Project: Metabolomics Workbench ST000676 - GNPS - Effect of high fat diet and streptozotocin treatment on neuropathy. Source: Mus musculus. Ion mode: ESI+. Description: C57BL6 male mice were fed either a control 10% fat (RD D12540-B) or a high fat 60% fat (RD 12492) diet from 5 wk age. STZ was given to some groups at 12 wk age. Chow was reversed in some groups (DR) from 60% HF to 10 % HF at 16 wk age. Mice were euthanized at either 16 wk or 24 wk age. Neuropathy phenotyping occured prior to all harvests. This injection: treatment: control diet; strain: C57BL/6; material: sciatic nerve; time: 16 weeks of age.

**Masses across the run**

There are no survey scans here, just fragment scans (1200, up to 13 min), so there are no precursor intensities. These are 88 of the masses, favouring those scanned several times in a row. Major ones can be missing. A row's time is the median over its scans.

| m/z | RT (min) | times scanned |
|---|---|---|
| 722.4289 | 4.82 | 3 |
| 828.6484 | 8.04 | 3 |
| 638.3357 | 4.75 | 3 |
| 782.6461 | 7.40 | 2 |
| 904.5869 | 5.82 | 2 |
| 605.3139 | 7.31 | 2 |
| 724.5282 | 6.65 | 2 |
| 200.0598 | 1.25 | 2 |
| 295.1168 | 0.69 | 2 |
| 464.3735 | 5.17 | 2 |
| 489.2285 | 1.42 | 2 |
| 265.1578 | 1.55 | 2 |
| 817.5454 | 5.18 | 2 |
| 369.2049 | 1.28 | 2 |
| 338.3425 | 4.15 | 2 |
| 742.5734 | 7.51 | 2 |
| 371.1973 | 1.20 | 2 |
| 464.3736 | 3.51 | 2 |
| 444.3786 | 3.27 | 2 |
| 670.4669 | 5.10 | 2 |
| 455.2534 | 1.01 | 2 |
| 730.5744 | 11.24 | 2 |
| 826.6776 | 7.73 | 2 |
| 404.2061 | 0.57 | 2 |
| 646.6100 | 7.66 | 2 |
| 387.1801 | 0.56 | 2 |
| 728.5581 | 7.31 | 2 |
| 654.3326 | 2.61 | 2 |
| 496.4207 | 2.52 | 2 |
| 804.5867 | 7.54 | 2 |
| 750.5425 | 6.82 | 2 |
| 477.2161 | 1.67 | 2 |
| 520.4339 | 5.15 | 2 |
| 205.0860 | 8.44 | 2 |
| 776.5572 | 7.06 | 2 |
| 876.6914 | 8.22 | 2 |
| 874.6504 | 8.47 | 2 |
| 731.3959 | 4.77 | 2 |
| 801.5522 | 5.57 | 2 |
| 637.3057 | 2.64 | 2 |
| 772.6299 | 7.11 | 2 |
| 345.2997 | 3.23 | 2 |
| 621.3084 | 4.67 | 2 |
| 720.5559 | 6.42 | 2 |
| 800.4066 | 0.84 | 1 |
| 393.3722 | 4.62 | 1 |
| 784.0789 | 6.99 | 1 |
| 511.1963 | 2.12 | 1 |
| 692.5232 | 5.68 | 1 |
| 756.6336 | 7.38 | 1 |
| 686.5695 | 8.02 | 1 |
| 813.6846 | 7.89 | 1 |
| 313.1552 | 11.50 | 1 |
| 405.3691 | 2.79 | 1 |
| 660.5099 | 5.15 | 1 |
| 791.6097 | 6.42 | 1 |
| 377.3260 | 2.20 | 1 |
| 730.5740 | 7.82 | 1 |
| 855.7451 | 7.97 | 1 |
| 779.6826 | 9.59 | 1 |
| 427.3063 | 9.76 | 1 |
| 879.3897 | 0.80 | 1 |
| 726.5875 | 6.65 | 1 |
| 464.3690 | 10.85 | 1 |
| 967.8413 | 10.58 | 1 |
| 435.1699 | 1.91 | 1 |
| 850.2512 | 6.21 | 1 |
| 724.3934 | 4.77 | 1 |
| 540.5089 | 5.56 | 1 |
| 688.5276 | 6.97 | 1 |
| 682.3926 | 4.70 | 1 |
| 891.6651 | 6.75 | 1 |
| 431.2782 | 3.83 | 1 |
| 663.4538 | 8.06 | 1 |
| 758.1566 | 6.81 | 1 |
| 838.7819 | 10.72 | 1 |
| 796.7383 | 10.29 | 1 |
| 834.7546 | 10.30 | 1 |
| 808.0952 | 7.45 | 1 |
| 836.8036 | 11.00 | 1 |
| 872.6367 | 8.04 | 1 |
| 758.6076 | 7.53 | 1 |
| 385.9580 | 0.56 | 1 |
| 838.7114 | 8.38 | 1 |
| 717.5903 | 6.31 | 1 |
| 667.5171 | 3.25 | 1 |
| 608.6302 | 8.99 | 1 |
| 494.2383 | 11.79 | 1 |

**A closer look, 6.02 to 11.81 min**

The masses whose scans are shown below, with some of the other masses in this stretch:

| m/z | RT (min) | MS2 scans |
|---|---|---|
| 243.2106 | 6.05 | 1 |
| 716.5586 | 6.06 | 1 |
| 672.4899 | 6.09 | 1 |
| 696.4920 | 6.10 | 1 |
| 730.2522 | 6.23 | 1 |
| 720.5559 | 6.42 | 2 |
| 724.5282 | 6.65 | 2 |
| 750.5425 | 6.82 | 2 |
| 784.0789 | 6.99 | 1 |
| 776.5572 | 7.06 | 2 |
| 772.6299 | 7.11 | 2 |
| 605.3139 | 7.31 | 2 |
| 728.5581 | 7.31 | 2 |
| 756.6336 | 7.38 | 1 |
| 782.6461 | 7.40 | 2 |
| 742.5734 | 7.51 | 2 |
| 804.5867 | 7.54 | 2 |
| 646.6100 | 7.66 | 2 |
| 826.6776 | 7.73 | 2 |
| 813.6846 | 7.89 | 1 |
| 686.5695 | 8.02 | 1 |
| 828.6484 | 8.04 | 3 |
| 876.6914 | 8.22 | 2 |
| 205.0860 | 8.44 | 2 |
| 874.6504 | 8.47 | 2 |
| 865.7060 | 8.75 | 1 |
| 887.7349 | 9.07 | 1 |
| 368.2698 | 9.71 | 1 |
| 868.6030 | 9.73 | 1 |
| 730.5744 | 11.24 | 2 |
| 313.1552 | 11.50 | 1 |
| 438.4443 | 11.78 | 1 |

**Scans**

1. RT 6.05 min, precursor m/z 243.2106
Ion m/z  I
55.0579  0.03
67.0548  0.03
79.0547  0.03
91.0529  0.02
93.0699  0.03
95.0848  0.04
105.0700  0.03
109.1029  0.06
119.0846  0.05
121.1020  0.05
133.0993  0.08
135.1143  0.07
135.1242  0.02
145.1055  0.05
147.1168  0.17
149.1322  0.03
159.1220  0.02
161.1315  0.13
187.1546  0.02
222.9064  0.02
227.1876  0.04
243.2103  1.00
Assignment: Tentative composition C18H27+.
Peak assignments: 67.0548: C5H7+ | 79.0547: C6H7+ | 93.0699: C7H9+ | 95.0848: C7H11+ | 105.0700: C8H9+ | 119.0846: C9H11+ | 121.1020: C9H13+ | 147.1168: C11H15+ (C7H12 lost) | 149.1322: C11H17+ (C7H10 lost) | 161.1315: C12H17+ (C6H10 lost) | 243.2103: precursor

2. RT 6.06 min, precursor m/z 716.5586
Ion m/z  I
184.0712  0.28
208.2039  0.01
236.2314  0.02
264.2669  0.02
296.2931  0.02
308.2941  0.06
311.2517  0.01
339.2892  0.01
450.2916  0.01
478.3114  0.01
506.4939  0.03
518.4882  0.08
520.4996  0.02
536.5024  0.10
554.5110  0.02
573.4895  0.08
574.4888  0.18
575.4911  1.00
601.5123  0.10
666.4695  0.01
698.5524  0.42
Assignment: Likely formula C40H78NO7P ([M+H]+, ion C40H79NO7P+). Class: Glycerophospholipids. A better scan would help confirm this.
Peak assignments: 308.2941: C20H38NO+ | 536.5024: C34H66NO3+ | 573.4895: C37H65O4+

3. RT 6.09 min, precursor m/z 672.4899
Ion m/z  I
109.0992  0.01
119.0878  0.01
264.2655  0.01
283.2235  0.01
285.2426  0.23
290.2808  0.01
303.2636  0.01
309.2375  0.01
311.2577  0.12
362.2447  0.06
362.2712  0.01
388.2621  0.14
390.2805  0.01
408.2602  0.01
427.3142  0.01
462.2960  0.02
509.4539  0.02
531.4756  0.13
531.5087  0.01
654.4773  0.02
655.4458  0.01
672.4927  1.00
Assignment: Tentatively the lipid PE O-32:3 (C37H70NO7P, [M+H]+).
Peak assignments: 285.2426: C17H33O3+ | 311.2577: C19H35O3+ | 362.2447: C18H37NO4P+ | 388.2621: C20H39NO4P+ | 462.2960: C23H45NO6P+ | 509.4539: C32H61O4+ | 531.4756: C35H63O3+ | 672.4927: precursor

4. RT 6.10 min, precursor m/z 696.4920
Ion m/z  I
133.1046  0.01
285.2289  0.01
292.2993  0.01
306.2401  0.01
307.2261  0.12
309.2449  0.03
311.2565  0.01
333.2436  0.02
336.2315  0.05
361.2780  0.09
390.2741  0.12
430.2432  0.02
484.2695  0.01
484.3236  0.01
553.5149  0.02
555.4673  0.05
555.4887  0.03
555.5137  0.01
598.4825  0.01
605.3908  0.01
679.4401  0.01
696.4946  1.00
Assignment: Tentatively the lipid PE O-34:5 (C39H70NO7P, [M+H]+).
Peak assignments: 292.2993: C20H38N+ | 307.2261: C19H31O3+ | 309.2449: C22H31N+• | 311.2565: C19H35O3+ | 333.2436: C21H33O3+ | 361.2780: C26H35N+• | 390.2741: C20H41NO4P+ | 553.5149: C35H69O4+ | 555.4887: C34H68O3P+ | 555.5137: C38H67O2+ | 696.4946: precursor

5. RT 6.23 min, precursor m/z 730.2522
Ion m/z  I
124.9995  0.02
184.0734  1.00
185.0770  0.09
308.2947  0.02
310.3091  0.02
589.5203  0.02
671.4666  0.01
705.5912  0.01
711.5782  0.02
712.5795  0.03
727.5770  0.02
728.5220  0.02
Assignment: Formula candidates: C30H45NNaO18+, score 0.15.

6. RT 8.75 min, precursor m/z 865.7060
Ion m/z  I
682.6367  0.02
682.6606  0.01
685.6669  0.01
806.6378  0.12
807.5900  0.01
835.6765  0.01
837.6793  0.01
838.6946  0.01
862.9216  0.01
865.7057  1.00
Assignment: Tentatively the lipid SM 44:1;O2 (C49H99N2O6P, [M+Na]+). Another ion of the same compound would help confirm this.
Peak assignments: 806.6378: C46H90NNaO6P+ (C3H9N lost) | 837.6793: C47H95N2NaO6P+ (C2H4 lost) | 865.7057: precursor

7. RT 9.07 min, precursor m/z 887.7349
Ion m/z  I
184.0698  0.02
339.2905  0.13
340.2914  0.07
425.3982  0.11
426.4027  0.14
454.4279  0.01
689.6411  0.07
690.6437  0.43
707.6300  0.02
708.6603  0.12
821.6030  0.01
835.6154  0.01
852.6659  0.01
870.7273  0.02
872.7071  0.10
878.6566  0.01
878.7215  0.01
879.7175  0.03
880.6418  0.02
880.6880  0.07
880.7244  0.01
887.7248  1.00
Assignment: Tentative composition C55H99O8+. Another ion of the same compound would help confirm this.

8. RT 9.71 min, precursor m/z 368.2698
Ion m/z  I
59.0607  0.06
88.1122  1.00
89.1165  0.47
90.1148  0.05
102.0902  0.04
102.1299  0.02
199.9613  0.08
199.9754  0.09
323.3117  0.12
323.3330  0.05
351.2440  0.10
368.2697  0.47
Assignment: By mass alone: 88.1122 C5H14N+, 59.0607 C2H7N2+.

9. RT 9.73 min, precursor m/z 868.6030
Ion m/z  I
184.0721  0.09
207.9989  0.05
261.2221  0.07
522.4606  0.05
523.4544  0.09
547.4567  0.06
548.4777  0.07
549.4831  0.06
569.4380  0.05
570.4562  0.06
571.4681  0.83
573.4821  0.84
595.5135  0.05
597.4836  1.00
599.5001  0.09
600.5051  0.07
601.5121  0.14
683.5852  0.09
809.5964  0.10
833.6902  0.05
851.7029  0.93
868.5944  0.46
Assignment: Probably PS 40:1, C46H88NO10P, as [M+Na]+. Another ion of the same compound would help confirm this.
Peak assignments: 261.2221: C18H29O+ | 547.4567: C31H63O7+ | 549.4831: C33H66NaO4+ | 600.5051: C33H72NNaO4P+ | 868.5944: precursor

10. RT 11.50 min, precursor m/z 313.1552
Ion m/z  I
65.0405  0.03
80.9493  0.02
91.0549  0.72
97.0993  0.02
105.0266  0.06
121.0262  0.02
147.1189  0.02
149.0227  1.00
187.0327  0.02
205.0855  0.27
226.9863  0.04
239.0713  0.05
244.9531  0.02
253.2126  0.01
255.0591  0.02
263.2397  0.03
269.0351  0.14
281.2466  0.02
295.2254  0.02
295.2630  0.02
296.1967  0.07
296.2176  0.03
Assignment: By mass alone: 91.0549 C7H7+. Possible markers: 91.0549 (benzyl or tropylium). Formula candidates: C18H21N2O3+, score 0.31.

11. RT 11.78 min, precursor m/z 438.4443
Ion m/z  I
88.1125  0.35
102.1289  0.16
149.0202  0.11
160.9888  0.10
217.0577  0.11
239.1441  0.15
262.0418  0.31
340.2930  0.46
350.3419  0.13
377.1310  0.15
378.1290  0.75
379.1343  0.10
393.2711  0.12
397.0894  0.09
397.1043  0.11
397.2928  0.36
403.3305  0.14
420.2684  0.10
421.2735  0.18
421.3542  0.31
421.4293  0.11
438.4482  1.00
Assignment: By mass alone: 88.1125 C5H14N+.

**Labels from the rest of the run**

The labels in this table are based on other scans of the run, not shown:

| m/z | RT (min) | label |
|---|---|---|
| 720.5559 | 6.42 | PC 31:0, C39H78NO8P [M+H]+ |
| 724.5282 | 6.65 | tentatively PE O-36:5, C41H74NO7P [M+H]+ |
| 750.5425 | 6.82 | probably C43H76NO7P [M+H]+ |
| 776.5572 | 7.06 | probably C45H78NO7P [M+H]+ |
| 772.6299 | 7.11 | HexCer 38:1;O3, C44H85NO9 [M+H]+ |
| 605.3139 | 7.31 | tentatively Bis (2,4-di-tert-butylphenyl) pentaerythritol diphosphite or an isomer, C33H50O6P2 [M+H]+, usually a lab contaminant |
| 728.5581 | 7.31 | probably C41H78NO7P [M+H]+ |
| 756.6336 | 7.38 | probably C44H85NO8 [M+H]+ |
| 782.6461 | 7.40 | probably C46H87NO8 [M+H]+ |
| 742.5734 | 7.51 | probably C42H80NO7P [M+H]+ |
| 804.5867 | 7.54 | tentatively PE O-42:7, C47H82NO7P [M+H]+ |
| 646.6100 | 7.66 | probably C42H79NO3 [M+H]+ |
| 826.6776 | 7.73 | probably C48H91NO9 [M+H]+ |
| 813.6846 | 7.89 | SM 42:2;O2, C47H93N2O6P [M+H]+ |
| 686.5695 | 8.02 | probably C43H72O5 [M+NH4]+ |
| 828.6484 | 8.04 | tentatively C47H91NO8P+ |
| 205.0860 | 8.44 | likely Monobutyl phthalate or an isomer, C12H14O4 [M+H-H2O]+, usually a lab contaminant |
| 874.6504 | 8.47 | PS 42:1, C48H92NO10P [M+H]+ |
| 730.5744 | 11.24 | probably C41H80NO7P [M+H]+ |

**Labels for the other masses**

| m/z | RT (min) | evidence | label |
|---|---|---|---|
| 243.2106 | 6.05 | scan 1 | tentatively C18H27+ |
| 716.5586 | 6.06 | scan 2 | probably C40H78NO7P [M+H]+ |
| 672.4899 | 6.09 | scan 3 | tentatively PE O-32:3, C37H70NO7P [M+H]+ |
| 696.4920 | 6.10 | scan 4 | tentatively PE O-34:5, C39H70NO7P [M+H]+ |
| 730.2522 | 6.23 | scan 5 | unknown |
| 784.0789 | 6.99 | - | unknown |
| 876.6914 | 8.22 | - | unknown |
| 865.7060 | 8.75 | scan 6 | tentatively SM 44:1;O2, C49H99N2O6P [M+Na]+ |
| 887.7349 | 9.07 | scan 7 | tentatively C55H99O8+ |
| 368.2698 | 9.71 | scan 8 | unknown |
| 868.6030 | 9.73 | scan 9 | likely PS 40:1, C46H88NO10P [M+Na]+ |
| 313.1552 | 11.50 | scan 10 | unknown |
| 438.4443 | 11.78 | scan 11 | unknown |